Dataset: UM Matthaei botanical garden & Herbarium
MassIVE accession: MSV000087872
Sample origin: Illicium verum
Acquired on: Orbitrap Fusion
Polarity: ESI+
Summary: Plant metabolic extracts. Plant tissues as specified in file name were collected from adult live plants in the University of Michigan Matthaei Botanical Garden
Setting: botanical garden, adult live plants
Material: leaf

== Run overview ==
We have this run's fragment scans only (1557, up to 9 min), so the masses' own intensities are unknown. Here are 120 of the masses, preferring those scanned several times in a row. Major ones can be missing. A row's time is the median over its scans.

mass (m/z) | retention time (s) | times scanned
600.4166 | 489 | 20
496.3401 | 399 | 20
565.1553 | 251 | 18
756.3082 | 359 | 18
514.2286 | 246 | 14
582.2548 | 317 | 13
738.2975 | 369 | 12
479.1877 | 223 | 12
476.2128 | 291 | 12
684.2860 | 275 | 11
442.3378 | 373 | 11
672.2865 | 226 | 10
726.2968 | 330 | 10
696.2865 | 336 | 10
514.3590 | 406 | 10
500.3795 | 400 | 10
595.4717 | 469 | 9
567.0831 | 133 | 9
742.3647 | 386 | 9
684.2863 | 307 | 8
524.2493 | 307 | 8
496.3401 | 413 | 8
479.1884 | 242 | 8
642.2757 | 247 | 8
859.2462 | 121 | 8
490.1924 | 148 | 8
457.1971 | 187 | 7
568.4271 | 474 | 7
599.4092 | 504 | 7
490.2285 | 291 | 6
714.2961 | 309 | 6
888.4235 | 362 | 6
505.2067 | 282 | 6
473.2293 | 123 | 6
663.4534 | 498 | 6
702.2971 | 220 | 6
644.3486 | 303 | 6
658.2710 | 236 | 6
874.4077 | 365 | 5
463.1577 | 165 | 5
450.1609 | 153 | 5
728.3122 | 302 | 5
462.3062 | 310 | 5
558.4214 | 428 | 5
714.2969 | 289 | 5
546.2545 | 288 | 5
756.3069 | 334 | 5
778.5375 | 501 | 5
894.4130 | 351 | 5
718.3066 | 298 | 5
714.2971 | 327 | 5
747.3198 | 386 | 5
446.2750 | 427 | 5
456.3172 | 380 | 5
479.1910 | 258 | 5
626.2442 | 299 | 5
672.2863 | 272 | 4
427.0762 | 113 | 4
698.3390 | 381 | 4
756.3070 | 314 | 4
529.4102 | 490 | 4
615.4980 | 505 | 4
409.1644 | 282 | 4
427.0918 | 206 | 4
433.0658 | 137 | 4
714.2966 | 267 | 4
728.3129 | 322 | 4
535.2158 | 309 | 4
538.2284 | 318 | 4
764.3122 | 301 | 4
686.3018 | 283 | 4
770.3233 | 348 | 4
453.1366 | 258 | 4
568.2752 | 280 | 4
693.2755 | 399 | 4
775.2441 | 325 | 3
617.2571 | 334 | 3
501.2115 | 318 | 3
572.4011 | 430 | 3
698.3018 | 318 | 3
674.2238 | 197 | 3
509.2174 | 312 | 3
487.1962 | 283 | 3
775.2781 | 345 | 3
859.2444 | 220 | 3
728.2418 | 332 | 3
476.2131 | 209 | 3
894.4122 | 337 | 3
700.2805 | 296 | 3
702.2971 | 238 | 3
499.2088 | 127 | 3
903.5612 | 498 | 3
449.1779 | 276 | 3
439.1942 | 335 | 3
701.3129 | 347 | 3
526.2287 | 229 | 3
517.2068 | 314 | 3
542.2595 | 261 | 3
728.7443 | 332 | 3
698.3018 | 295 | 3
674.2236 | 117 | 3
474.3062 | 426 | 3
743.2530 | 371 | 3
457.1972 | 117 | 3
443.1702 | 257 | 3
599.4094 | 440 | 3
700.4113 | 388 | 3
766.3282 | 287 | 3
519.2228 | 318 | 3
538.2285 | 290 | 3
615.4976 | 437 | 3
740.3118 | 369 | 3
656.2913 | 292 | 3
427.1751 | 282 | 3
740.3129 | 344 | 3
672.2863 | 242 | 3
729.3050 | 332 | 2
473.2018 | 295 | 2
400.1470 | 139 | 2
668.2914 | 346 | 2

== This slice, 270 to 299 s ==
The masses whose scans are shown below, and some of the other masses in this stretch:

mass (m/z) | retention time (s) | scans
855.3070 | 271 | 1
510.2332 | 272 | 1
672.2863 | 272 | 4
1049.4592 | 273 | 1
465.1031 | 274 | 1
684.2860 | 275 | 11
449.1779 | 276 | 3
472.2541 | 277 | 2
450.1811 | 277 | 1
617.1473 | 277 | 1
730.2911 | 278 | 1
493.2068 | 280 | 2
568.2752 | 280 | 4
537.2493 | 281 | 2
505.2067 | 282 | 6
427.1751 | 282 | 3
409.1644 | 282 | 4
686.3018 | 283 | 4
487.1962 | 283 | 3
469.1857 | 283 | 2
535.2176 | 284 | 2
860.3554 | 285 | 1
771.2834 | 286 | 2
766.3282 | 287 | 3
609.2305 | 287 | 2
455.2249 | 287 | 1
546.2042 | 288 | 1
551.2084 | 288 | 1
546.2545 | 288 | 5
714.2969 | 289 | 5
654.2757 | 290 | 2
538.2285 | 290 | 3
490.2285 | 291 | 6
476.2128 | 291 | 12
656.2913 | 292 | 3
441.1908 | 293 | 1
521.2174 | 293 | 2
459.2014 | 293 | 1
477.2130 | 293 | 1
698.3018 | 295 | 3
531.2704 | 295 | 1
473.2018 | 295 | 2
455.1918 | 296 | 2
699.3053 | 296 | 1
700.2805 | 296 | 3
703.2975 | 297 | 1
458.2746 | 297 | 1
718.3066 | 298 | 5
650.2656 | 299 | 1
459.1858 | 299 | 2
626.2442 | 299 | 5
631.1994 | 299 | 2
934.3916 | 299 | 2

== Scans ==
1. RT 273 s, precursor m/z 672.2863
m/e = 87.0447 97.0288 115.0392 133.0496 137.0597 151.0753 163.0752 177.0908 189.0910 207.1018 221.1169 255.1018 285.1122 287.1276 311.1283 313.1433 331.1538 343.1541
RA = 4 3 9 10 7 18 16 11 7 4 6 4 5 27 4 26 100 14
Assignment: [M+NH4]+ of C31H42O15; a weak lead is COc1cc(C2Oc3c(OC)cc(CCCO)cc3C2COC2OC(COC3OCC(O)(CO)C3O)C(O)C(O)C2O)ccc1O or something close to it. (p = 0.52).
Chance of each structure for C31H42O15 [M+NH4]+:
  COc1cc(C2Oc3c(OC)cc(CCCO)cc3C2COC2OC(COC3OCC(O)(CO)C3O)C(O)C(O)C2O)ccc1O: 14%
  COc1cc(C2Oc3c(OC)cc(CCCO)cc3C2CO)ccc1OC1OC(COC2OCC(O)(CO)C2O)C(O)C(O)C1O: 4%
  something else: 82%
Peak formulas, by exact mass:
  343.1541 = C20H23O5+
  331.1538 = C19H23O5+
  313.1433 = C19H21O4+
  311.1283 = C19H19O4+
  287.1276 = C17H19O4+
  285.1122 = C17H17O4+
  221.1169 = C13H17O3+
  207.1018 = C12H15O3+
  189.0910 = C12H13O2+
  177.0908 = C11H13O2+
  163.0752 = C10H11O2+
  151.0753 = C9H11O2+
  133.0496 = C5H9O4+
  115.0392 = C5H7O3+

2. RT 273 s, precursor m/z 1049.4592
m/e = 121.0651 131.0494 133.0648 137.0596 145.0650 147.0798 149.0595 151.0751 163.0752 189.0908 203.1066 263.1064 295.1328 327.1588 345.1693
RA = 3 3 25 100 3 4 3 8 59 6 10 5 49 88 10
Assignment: Tentative composition C52H73O22+. (p = 0.89).
Peak formulas, by exact mass:
  345.1693 = C20H25O5+
  327.1588 = C20H23O4+
  295.1328 = C19H19O3+
  263.1064 = C18H15O2+
  203.1066 = C13H15O2+
  189.0908 = C12H13O2+
  163.0752 = C10H11O2+
  151.0751 = C9H11O2+
  147.0798 = C10H11O+
  133.0648 = C9H9O+

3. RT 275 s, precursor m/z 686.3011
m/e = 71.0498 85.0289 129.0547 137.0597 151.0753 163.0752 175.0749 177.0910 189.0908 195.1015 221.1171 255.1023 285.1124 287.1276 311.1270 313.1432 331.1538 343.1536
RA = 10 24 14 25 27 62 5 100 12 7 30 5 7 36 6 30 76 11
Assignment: Ion C32H48NO15+, likely [M+NH4]+ of C32H44O15; structure open. (p = 0.98).
Chance of each structure for C32H44O15 [M+NH4]+:
  COc1cc(C2Oc3c(OC)cc(CCCO)cc3C2COC2OC(COC3OC(C)C(O)C(O)C3O)C(O)C(O)C2O)ccc1O: 18%
  COc1cc(C2Oc3c(OC)cc(CCCOC4OC(CO)C(O)C(O)C4O)cc3C2COC2OC(C)C(O)C(O)C2O)ccc1O: 14%
  COc1cc(C2Oc3c(OC)cc(CCCO)cc3C2COC2OC(CO)C(O)C(O)C2O)ccc1OC1OC(C)C(O)C(O)C1O (in silico): 6%
  something else: 62%
Peak formulas, by exact mass:
  343.1536 = C20H23O5+
  331.1538 = C19H23O5+
  313.1432 = C19H21O4+
  311.1270 = C19H19O4+
  287.1276 = C17H19O4+
  285.1124 = C17H17O4+
  255.1023 = C16H15O3+
  221.1171 = C13H17O3+
  195.1015 = C11H15O3+
  189.0908 = C12H13O2+
  177.0910 = C11H13O2+
  175.0749 = C11H11O2+
  163.0752 = C10H11O2+
  151.0753 = C9H11O2+
  129.0547 = C6H9O3+
  85.0289 = C4H5O2+
  71.0498 = C4H7O+

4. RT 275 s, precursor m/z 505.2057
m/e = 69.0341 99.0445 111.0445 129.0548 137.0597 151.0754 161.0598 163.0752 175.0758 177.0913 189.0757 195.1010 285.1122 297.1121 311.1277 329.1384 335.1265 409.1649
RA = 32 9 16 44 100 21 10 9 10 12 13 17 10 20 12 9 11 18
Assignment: Ion C26H33O10+, likely [M+H]+ of C26H32O10; structure open. (p = 0.84).
Peak formulas, by exact mass:
  409.1649 = C24H25O6+
  329.1384 = C19H21O5+
  311.1277 = C19H19O4+
  297.1121 = C18H17O4+
  285.1122 = C17H17O4+
  195.1010 = C11H15O3+
  189.0757 = C8H13O5+
  177.0913 = C11H13O2+
  175.0758 = C11H11O2+
  163.0752 = C10H11O2+
  161.0598 = C10H9O2+
  151.0754 = C9H11O2+
  129.0548 = C6H9O3+
  111.0445 = C6H7O2+
  99.0445 = C5H7O2+
  69.0341 = C4H5O+

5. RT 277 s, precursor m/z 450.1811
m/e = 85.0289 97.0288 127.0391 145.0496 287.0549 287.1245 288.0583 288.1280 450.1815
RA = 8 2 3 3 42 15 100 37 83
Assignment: The ion is C21H30NaO9+. What was isolated is the M+1 isotope of that ion.

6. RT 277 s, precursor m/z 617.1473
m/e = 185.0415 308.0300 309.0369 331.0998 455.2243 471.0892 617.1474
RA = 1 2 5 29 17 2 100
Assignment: Likely kaempferol-3-O-rutinoside, CC1OC(OCC2OC(Oc3c(-c4ccc(O)cc4)oc4cc(O)cc(O)c4c3=O)C(O)C(O)C2O)C(O)C(O)C1O or a close isomer (C27H30O15, [M+Na]+). (p = 0.73).
Peak formulas, by exact mass:
  617.1474 = precursor
  471.0892 = C21H20NaO11+
  331.0998 = C12H20NaO9+
  309.0369 = C15H10NaO6+
  185.0415 = C6H10NaO5+

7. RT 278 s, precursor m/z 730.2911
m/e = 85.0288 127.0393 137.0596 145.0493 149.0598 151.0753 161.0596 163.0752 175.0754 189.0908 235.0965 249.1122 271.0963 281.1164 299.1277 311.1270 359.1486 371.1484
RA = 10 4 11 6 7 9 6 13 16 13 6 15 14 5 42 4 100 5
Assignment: Tentative composition C33H48NO17+. (p = 0.59).
Peak formulas, by exact mass:
  371.1484 = C21H23O6+
  359.1486 = C20H23O6+
  311.1270 = C19H19O4+
  299.1277 = C18H19O4+
  281.1164 = C18H17O3+
  271.0963 = C16H15O4+
  249.1122 = C14H17O4+
  235.0965 = C13H15O4+
  189.0908 = C12H13O2+
  175.0754 = C11H11O2+
  163.0752 = C10H11O2+
  161.0596 = C10H9O2+
  151.0753 = C9H11O2+
  149.0598 = C9H9O2+
  145.0493 = C6H9O4+
  85.0288 = C4H5O2+

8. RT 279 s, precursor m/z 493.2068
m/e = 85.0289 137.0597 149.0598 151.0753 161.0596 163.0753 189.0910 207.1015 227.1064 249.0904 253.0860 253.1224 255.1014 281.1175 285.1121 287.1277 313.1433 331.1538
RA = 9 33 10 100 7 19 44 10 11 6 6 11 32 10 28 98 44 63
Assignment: Ion C25H33O10+, likely [M+H]+ of C25H32O10; structure open. (p = 0.72).
Peak formulas, by exact mass:
  331.1538 = C19H23O5+
  313.1433 = C19H21O4+
  287.1277 = C17H19O4+
  285.1121 = C17H17O4+
  281.1175 = C18H17O3+
  255.1014 = C16H15O3+
  253.1224 = C17H17O2+
  253.0860 = C16H13O3+
  249.0904 = C17H13O2+
  227.1064 = C15H15O2+
  207.1015 = C12H15O3+
  189.0910 = C12H13O2+
  163.0753 = C10H11O2+
  161.0596 = C10H9O2+
  151.0753 = C9H11O2+
  149.0598 = C9H9O2+
  85.0289 = C4H5O2+

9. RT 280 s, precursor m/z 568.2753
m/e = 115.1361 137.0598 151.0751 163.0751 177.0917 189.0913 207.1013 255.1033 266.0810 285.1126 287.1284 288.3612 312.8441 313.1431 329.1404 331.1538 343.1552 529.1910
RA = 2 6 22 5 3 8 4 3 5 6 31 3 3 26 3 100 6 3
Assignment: Ion C28H42NO11+, likely [M+NH4]+ of C28H38O11; structure open. (p = 0.90).
Peak formulas, by exact mass:
  343.1552 = C20H23O5+
  331.1538 = C19H23O5+
  313.1431 = C19H21O4+
  287.1284 = C17H19O4+
  285.1126 = C17H17O4+
  266.0810 = C16H12NO3+
  207.1013 = C12H15O3+
  189.0913 = C12H13O2+
  163.0751 = C10H11O2+
  151.0751 = C9H11O2+

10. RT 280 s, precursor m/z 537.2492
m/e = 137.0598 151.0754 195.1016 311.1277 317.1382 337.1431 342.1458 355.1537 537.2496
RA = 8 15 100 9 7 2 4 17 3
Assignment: Formula candidates: C31H37O8+ 0.32.

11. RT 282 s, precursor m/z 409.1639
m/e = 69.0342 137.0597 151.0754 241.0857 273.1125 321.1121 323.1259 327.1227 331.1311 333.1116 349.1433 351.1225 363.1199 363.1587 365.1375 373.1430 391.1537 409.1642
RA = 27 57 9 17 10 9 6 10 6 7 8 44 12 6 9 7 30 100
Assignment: Ion C24H25O6+, likely [M+H]+ of C24H24O6; structure open. (p = 0.80).
Peak formulas, by exact mass:
  409.1642 = precursor
  391.1537 = C24H23O5+ loss of H2O
  373.1430 = C24H21O4+ loss of 2 H2O
  365.1375 = C22H21O5+ loss of C2H4O
  363.1587 = C23H23O4+ loss of CH2O2
  351.1225 = C21H19O5+ loss of C3H6O
  349.1433 = C22H21O4+ loss of C2H4O2
  333.1116 = C21H17O4+ loss of C3H8O2
  331.1311 = C22H19O3+ loss of C2H6O3
  327.1227 = C19H19O5+ loss of C5H6O
  321.1121 = C20H17O4+ loss of C4H8O2
  273.1125 = C16H17O4+
  241.0857 = C15H13O3+
  151.0754 = C9H11O2+
  69.0342 = C4H5O+

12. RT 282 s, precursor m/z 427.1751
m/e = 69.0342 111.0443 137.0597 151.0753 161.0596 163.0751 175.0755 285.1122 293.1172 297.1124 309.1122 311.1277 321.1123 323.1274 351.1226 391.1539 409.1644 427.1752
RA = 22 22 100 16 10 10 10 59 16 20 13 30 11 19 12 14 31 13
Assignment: Formula only (level 4): ion C24H27O7+; adduct uncertain.
Peak formulas, by exact mass:
  427.1752 = precursor
  409.1644 = C24H25O6+ loss of H2O
  391.1539 = C24H23O5+ loss of 2 H2O
  351.1226 = C21H19O5+ loss of C3H8O2
  323.1274 = C20H19O4+
  321.1123 = C20H17O4+
  311.1277 = C19H19O4+
  309.1122 = C19H17O4+
  297.1124 = C18H17O4+
  293.1172 = C19H17O3+
  285.1122 = C17H17O4+
  175.0755 = C11H11O2+
  163.0751 = C10H11O2+
  161.0596 = C10H9O2+
  151.0753 = C9H11O2+
  111.0443 = C6H7O2+
  69.0342 = C4H5O+

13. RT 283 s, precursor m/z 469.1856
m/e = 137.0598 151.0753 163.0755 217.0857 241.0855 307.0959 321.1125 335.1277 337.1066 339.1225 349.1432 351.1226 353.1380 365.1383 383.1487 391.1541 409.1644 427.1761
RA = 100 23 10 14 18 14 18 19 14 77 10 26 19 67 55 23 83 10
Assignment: Comes out with scan 4, and together they fit one molecule, C26H32O10, as [M+H]+ there and [M+H-2H2O]+ here. That would make the ion C26H29O8+.
Peak formulas, by exact mass:
  427.1761 = C24H27O7+ loss of C2H2O
  409.1644 = C24H25O6+ loss of C2H4O2
  391.1541 = C24H23O5+ loss of C2H6O3
  383.1487 = C22H23O6+ loss of C4H6O2
  365.1383 = C22H21O5+
  353.1380 = C21H21O5+
  351.1226 = C21H19O5+
  349.1432 = C22H21O4+
  339.1225 = C20H19O5+
  337.1066 = C20H17O5+
  335.1277 = C21H19O4+
  321.1125 = C20H17O4+
  307.0959 = C19H15O4+
  241.0855 = C15H13O3+
  217.0857 = C13H13O3+
  163.0755 = C10H11O2+
  151.0753 = C9H11O2+

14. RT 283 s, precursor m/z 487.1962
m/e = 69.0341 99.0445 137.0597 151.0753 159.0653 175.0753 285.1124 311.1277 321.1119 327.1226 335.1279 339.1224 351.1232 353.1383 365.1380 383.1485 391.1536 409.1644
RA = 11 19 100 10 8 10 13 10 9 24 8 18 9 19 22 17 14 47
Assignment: Comes out with scan 4, and the two masses fit one molecule, C26H32O10, as [M+H]+ there and [M+H-H2O]+ here. The ion is then C26H31O9+.
Peak formulas, by exact mass:
  409.1644 = C24H25O6+ loss of C2H6O3
  391.1536 = C24H23O5+
  383.1485 = C22H23O6+
  365.1380 = C22H21O5+
  353.1383 = C21H21O5+
  351.1232 = C21H19O5+
  339.1224 = C20H19O5+
  335.1279 = C21H19O4+
  327.1226 = C19H19O5+
  321.1119 = C20H17O4+
  311.1277 = C19H19O4+
  285.1124 = C17H17O4+
  175.0753 = C11H11O2+
  159.0653 = C7H11O4+
  151.0753 = C9H11O2+
  99.0445 = C5H7O2+
  69.0341 = C4H5O+

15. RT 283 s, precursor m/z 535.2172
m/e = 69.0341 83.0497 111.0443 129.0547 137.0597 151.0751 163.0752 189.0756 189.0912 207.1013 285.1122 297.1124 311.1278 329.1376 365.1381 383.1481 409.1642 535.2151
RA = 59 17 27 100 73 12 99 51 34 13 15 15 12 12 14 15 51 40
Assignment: Ion C27H35O11+, likely [M+H]+ of C27H34O11; structure open. (p = 0.75).
Peak formulas, by exact mass:
  535.2151 = precursor
  409.1642 = C24H25O6+
  383.1481 = C22H23O6+
  329.1376 = C19H21O5+
  311.1278 = C19H19O4+
  297.1124 = C18H17O4+
  285.1122 = C17H17O4+
  207.1013 = C12H15O3+
  189.0912 = C12H13O2+
  189.0756 = C8H13O5+
  163.0752 = C10H11O2+
  151.0751 = C9H11O2+
  129.0547 = C6H9O3+
  111.0443 = C6H7O2+
  83.0497 = C5H7O+
  69.0341 = C4H5O+

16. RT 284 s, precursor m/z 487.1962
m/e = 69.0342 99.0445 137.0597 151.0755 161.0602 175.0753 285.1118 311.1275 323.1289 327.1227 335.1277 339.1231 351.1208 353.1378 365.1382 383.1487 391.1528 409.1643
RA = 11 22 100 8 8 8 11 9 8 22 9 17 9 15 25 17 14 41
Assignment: Comes out with scan 4, and together they fit one molecule, C26H32O10, as [M+H]+ there and [M+H-H2O]+ here. The ion is then C26H31O9+.
Peak formulas, by exact mass:
  409.1643 = C24H25O6+ loss of C2H6O3
  391.1528 = C24H23O5+
  383.1487 = C22H23O6+
  365.1382 = C22H21O5+
  353.1378 = C21H21O5+
  339.1231 = C20H19O5+
  335.1277 = C21H19O4+
  327.1227 = C19H19O5+
  323.1289 = C20H19O4+
  311.1275 = C19H19O4+
  285.1118 = C17H17O4+
  175.0753 = C11H11O2+
  161.0602 = C10H9O2+
  151.0755 = C9H11O2+
  99.0445 = C5H7O2+
  69.0342 = C4H5O+

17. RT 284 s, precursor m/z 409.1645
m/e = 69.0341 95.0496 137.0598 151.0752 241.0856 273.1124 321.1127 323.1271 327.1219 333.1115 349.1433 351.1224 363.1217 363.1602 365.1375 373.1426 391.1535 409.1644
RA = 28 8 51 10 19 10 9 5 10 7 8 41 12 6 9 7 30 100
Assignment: Ion C24H25O6+, likely [M+H]+ of C24H24O6; structure open. (p = 0.80).
Peak formulas, by exact mass:
  409.1644 = precursor
  391.1535 = C24H23O5+ loss of H2O
  373.1426 = C24H21O4+ loss of 2 H2O
  365.1375 = C22H21O5+ loss of C2H4O
  363.1602 = C23H23O4+ loss of CH2O2
  363.1217 = C22H19O5+ loss of C2H6O
  351.1224 = C21H19O5+ loss of C3H6O
  349.1433 = C22H21O4+ loss of C2H4O2
  333.1115 = C21H17O4+ loss of C3H8O2
  327.1219 = C19H19O5+ loss of C5H6O
  323.1271 = C20H19O4+ loss of C4H6O2
  321.1127 = C20H17O4+ loss of C4H8O2
  273.1124 = C16H17O4+
  241.0856 = C15H13O3+
  151.0752 = C9H11O2+
  95.0496 = C6H7O+
  69.0341 = C4H5O+

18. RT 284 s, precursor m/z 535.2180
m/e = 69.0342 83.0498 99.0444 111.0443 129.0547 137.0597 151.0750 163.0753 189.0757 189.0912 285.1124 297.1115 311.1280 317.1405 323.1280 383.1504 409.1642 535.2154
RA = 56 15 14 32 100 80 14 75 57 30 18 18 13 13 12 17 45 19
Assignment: Ion C27H35O11+, likely [M+H]+ of C27H34O11; structure open. (p = 0.75).
Peak formulas, by exact mass:
  535.2154 = precursor
  409.1642 = C24H25O6+
  383.1504 = C22H23O6+
  323.1280 = C20H19O4+
  317.1405 = C18H21O5+
  311.1280 = C19H19O4+
  297.1115 = C18H17O4+
  285.1124 = C17H17O4+
  189.0912 = C12H13O2+
  189.0757 = C8H13O5+
  163.0753 = C10H11O2+
  151.0750 = C9H11O2+
  129.0547 = C6H9O3+
  111.0443 = C6H7O2+
  99.0444 = C5H7O2+
  83.0498 = C5H7O+
  69.0342 = C4H5O+

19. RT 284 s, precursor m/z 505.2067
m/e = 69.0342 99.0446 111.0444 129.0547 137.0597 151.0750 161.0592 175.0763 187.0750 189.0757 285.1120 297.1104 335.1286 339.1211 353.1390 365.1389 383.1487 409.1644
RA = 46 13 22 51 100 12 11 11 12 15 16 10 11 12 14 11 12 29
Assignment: Ion C26H33O10+, likely [M+H]+ of C26H32O10; structure open. (p = 0.85).
Peak formulas, by exact mass:
  409.1644 = C24H25O6+
  383.1487 = C22H23O6+
  353.1390 = C21H21O5+
  339.1211 = C20H19O5+
  285.1120 = C17H17O4+
  189.0757 = C8H13O5+
  187.0750 = C12H11O2+
  175.0763 = C11H11O2+
  161.0592 = C10H9O2+
  151.0750 = C9H11O2+
  129.0547 = C6H9O3+
  111.0444 = C6H7O2+
  99.0446 = C5H7O2+
  69.0342 = C4H5O+

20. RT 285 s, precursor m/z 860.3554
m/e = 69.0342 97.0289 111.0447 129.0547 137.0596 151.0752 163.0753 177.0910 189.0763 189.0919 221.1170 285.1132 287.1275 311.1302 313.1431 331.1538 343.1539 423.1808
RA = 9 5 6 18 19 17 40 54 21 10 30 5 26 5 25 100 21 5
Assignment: By mass alone: 111.0447 C6H7O2+, 69.0342 C4H5O+.

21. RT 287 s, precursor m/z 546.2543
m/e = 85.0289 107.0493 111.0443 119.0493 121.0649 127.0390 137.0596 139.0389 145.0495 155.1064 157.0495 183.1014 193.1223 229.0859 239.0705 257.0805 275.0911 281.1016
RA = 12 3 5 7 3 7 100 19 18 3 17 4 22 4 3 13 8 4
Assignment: Ion C25H40NO12+, likely [M+NH4]+ of C25H36O12; structure open. (p = 0.91).
Peak formulas, by exact mass:
  275.0911 = C15H15O5+
  257.0805 = C15H13O4+
  193.1223 = C12H17O2+
  183.1014 = C10H15O3+
  157.0495 = C7H9O4+
  145.0495 = C6H9O4+
  139.0389 = C7H7O3+
  127.0390 = C6H7O3+
  119.0493 = C8H7O+
  111.0443 = C6H7O2+
  85.0289 = C4H5O2+

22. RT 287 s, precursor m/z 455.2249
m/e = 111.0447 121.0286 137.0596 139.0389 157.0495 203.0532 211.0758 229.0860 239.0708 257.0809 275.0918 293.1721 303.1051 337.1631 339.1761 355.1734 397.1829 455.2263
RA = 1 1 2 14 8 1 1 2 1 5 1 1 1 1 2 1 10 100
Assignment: Tentative composition C21H36NaO9+. This scan alone may not settle the call. (p = 0.74).
Peak formulas, by exact mass:
  455.2263 = precursor
  397.1829 = C18H30NaO8+ loss of C3H6O
  339.1761 = C16H28NaO6+
  303.1051 = C11H20NaO8+
  293.1721 = C15H26NaO4+
  239.0708 = C15H11O3+
  229.0860 = C14H13O3+
  211.0758 = C14H11O2+
  157.0495 = C7H9O4+
  139.0389 = C7H7O3+
  111.0447 = C6H7O2+

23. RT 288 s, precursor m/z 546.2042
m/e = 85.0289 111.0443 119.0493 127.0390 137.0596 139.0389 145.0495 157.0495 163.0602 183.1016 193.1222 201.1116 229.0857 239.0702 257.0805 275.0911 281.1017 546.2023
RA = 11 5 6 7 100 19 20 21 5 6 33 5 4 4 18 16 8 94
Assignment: By mass alone: 85.0289 C4H5O2+. Formula candidates: C20H36NO16+ 0.33.

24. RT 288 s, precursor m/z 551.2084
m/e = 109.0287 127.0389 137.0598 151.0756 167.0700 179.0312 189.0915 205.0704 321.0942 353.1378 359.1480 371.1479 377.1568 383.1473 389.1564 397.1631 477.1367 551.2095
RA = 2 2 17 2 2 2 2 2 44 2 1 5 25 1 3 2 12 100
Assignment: Appears at about the same time as scan 21, and together they fit one molecule, C25H36O12, as [M+NH4]+ there and [M+Na]+ here. The ion is then C25H36NaO12+.
Peak formulas, by exact mass:
  551.2095 = precursor
  477.1367 = C21H26NaO11+ loss of C4H10O
  389.1564 = C19H26NaO7+
  377.1568 = C18H26NaO7+
  371.1479 = C19H24NaO6+
  321.0942 = C14H18NaO7+
  205.0704 = C8H13O6+
  179.0312 = C7H8NaO4+
  167.0700 = C9H11O3+
  127.0389 = C6H7O3+
  109.0287 = C6H5O2+

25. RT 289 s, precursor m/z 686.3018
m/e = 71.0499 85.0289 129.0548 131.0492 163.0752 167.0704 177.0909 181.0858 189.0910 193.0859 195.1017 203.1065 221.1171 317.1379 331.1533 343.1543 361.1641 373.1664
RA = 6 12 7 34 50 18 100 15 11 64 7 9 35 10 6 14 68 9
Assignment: [M+NH4]+ of C32H44O15; a weak lead is COc1cc(C2Oc3c(OC)cc(CCCOC4OC(CO)C(O)C(O)C4O)cc3C2COC2OC(C)C(O)C(O)C2O)ccc1O or something close to it. (p = 0.51).
Peak formulas, by exact mass:
  373.1664 = C21H25O6+
  361.1641 = C20H25O6+
  343.1543 = C20H23O5+
  331.1533 = C19H23O5+
  317.1379 = C18H21O5+
  221.1171 = C13H17O3+
  203.1065 = C13H15O2+
  195.1017 = C11H15O3+
  193.0859 = C11H13O3+
  189.0910 = C12H13O2+
  181.0858 = C10H13O3+
  177.0909 = C11H13O2+
  167.0704 = C9H11O3+
  163.0752 = C10H11O2+
  131.0492 = C9H7O+
  129.0548 = C6H9O3+
  85.0289 = C4H5O2+
  71.0499 = C4H7O+

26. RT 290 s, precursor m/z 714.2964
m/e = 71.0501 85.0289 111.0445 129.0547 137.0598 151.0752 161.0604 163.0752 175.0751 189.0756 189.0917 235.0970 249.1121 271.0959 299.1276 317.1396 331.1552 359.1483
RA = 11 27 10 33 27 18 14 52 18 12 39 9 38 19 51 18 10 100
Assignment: Ion C33H48NO16+, likely [M+NH4]+ of C33H44O16; structure open. (p = 0.99).
Peak formulas, by exact mass:
  359.1483 = C20H23O6+
  331.1552 = C19H23O5+
  317.1396 = C18H21O5+
  299.1276 = C18H19O4+
  271.0959 = C16H15O4+
  249.1121 = C14H17O4+
  235.0970 = C13H15O4+
  189.0917 = C12H13O2+
  189.0756 = C8H13O5+
  175.0751 = C11H11O2+
  163.0752 = C10H11O2+
  161.0604 = C10H9O2+
  151.0752 = C9H11O2+
  129.0547 = C6H9O3+
  111.0445 = C6H7O2+
  85.0289 = C4H5O2+
  71.0501 = C4H7O+

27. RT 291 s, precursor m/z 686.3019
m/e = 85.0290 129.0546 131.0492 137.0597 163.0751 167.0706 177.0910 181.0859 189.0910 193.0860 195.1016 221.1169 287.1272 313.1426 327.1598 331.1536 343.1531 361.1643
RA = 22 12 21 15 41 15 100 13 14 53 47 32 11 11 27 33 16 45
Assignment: [M+NH4]+ of C32H44O15; a weak lead is COc1cc(C2Oc3c(OC)cc(CCCOC4OC(CO)C(O)C(O)C4O)cc3C2COC2OC(C)C(O)C(O)C2O)ccc1O or something close to it. (p = 0.51).
Peak formulas, by exact mass:
  361.1643 = C20H25O6+
  343.1531 = C20H23O5+
  331.1536 = C19H23O5+
  327.1598 = C20H23O4+
  313.1426 = C19H21O4+
  287.1272 = C17H19O4+
  221.1169 = C13H17O3+
  195.1016 = C11H15O3+
  193.0860 = C11H13O3+
  189.0910 = C12H13O2+
  181.0859 = C10H13O3+
  177.0910 = C11H13O2+
  167.0706 = C9H11O3+
  163.0751 = C10H11O2+
  131.0492 = C9H7O+
  129.0546 = C6H9O3+
  85.0290 = C4H5O2+

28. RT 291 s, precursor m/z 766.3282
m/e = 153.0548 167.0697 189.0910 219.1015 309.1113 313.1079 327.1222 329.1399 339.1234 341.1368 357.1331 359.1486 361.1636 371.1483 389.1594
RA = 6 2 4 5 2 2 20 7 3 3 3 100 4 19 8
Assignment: Ion C37H52NO16+, likely [M+NH4]+ of C37H48O16; structure open. (p = 0.98).
Peak formulas, by exact mass:
  389.1594 = C21H25O7+
  371.1483 = C21H23O6+
  359.1486 = C20H23O6+
  329.1399 = C19H21O5+
  327.1222 = C19H19O5+
  219.1015 = C13H15O3+
  153.0548 = C8H9O3+

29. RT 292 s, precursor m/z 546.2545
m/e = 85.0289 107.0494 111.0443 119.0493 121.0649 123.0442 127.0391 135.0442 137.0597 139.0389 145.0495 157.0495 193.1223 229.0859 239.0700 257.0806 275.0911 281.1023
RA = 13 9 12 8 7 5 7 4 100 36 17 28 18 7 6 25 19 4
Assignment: Ion C25H40NO12+, likely [M+NH4]+ of C25H36O12; structure open. (p = 0.91).
Peak formulas, by exact mass:
  275.0911 = C15H15O5+
  257.0806 = C15H13O4+
  239.0700 = C15H11O3+
  229.0859 = C14H13O3+
  193.1223 = C12H17O2+
  157.0495 = C7H9O4+
  145.0495 = C6H9O4+
  139.0389 = C7H7O3+
  135.0442 = C8H7O2+
  127.0391 = C6H7O3+
  123.0442 = C7H7O2+
  121.0649 = C8H9O+
  119.0493 = C8H7O+
  111.0443 = C6H7O2+
  107.0494 = C7H7O+
  85.0289 = C4H5O2+

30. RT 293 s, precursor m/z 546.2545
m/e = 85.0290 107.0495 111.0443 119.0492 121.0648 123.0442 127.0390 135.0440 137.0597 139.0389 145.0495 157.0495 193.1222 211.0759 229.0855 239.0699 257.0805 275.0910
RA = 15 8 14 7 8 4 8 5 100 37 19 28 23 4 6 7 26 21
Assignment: Ion C25H40NO12+, likely [M+NH4]+ of C25H36O12; structure open. (p = 0.91).
Peak formulas, by exact mass:
  275.0910 = C15H15O5+
  257.0805 = C15H13O4+
  239.0699 = C15H11O3+
  229.0855 = C14H13O3+
  193.1222 = C12H17O2+
  157.0495 = C7H9O4+
  145.0495 = C6H9O4+
  139.0389 = C7H7O3+
  135.0440 = C8H7O2+
  127.0390 = C6H7O3+
  121.0648 = C8H9O+
  119.0492 = C8H7O+
  111.0443 = C6H7O2+
  107.0495 = C7H7O+
  85.0290 = C4H5O2+

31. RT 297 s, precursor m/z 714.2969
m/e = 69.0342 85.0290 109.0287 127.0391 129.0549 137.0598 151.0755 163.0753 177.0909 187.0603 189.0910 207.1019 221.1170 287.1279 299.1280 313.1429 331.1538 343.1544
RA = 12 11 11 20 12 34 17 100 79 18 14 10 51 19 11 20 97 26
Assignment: Tentative composition C33H48NO16+. (p = 0.80).
Peak formulas, by exact mass:
  343.1544 = C20H23O5+
  331.1538 = C19H23O5+
  313.1429 = C19H21O4+
  299.1280 = C18H19O4+
  287.1279 = C17H19O4+
  221.1170 = C13H17O3+
  207.1019 = C12H15O3+
  189.0910 = C12H13O2+
  187.0603 = C8H11O5+
  177.0909 = C11H13O2+
  163.0753 = C10H11O2+
  151.0755 = C9H11O2+
  129.0549 = C6H9O3+
  127.0391 = C6H7O3+
  109.0287 = C6H5O2+
  85.0290 = C4H5O2+
  69.0342 = C4H5O+

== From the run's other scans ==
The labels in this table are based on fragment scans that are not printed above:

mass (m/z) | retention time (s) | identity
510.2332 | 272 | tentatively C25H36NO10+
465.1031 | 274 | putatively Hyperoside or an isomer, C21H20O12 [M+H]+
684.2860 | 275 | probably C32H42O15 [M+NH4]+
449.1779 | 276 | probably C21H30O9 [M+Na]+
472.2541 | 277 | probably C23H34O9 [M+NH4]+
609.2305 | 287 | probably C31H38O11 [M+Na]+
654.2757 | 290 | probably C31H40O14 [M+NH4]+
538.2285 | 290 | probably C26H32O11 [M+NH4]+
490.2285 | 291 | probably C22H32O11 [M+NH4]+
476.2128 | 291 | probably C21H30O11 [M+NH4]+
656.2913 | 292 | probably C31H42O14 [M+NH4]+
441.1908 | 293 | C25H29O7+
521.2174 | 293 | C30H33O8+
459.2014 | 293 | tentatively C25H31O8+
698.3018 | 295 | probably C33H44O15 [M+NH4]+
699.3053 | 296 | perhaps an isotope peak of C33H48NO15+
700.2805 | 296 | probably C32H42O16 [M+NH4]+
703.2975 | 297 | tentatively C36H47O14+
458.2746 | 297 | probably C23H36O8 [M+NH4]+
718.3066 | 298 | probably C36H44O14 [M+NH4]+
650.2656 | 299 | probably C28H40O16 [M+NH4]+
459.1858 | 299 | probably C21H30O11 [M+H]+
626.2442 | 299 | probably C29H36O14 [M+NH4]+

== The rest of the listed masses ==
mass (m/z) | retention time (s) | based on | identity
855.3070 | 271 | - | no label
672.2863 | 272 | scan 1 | tentatively COc1cc(C2Oc3c(OC)cc(CCCO)cc3C2COC2OC(COC3OCC(O)(CO)C3O)C(O)C(O)C2O)ccc1O or an isomer, C31H42O15 [M+NH4]+
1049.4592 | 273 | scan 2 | tentatively C52H73O22+
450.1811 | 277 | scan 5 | perhaps an isotope peak of C21H30NaO9+
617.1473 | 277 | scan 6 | likely kaempferol-3-O-rutinoside or an isomer, C27H30O15 [M+Na]+
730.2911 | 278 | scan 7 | tentatively C33H48NO17+
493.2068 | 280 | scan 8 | probably C25H32O10 [M+H]+
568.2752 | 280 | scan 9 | probably C28H38O11 [M+NH4]+
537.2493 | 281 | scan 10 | no label
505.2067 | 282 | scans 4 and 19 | probably C26H32O10 [M+H]+
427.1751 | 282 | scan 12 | C24H27O7+
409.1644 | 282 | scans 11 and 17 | probably C24H24O6 [M+H]+
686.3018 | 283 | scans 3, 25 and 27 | tentatively COc1cc(C2Oc3c(OC)cc(CCCOC4OC(CO)C(O)C(O)C4O)cc3C2COC2OC(C)C(O)C(O)C2O)ccc1O or an isomer, C32H44O15 [M+NH4]+
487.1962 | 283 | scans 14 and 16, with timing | probably [M+H-H2O]+ of the molecule that gives 505.2067 (C26H32O10)
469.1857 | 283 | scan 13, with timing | probably [M+H-2H2O]+ of the molecule that gives 505.2067 (C26H32O10)
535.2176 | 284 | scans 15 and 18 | probably C27H34O11 [M+H]+
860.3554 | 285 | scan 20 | no label
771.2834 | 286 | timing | probably [M+Na]+ of the molecule that gives 766.3282 (C37H48O16)
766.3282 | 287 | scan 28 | probably C37H48O16 [M+NH4]+
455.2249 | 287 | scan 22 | tentatively C21H36NaO9+
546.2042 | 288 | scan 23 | no label
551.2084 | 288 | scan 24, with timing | probably [M+Na]+ of the molecule that gives 546.2545 (C25H36O12)
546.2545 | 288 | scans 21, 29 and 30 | probably C25H36O12 [M+NH4]+
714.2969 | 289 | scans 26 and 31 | probably C33H44O16 [M+NH4]+
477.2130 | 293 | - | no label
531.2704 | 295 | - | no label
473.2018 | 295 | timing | probably [M+H]+ of the molecule that gives 490.2285 (C22H32O11)
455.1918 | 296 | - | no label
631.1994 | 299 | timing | probably [M+Na]+ of the molecule that gives 626.2442 (C29H36O14)
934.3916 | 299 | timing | probably [2M+NH4]+ of the molecule that gives 459.1858 (C21H30O11)

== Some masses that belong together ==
- At 282 s, 3 masses probably come from one molecule, C26H32O10: 505.2067 [M+H]+, 487.1962 [M+H-H2O]+ and 469.1857 [M+H-2H2O]+.
- At 287 s, 2 masses probably come from one molecule, C37H48O16: 766.3282 [M+NH4]+ and 771.2834 [M+Na]+.
- At 288 s, 2 masses probably come from one molecule, C25H36O12: 546.2545 [M+NH4]+ and 551.2084 [M+Na]+.
- At 291 s, 2 masses probably come from one molecule, C22H32O11: 490.2285 [M+NH4]+ and 473.2018 [M+H]+.
- At 299 s, 2 masses probably come from one molecule, C21H30O11: 459.1858 [M+H]+ and 934.3916 [2M+NH4]+.
- At 299 s, 2 masses probably come from one molecule, C29H36O14: 626.2442 [M+NH4]+ and 631.1994 [M+Na]+.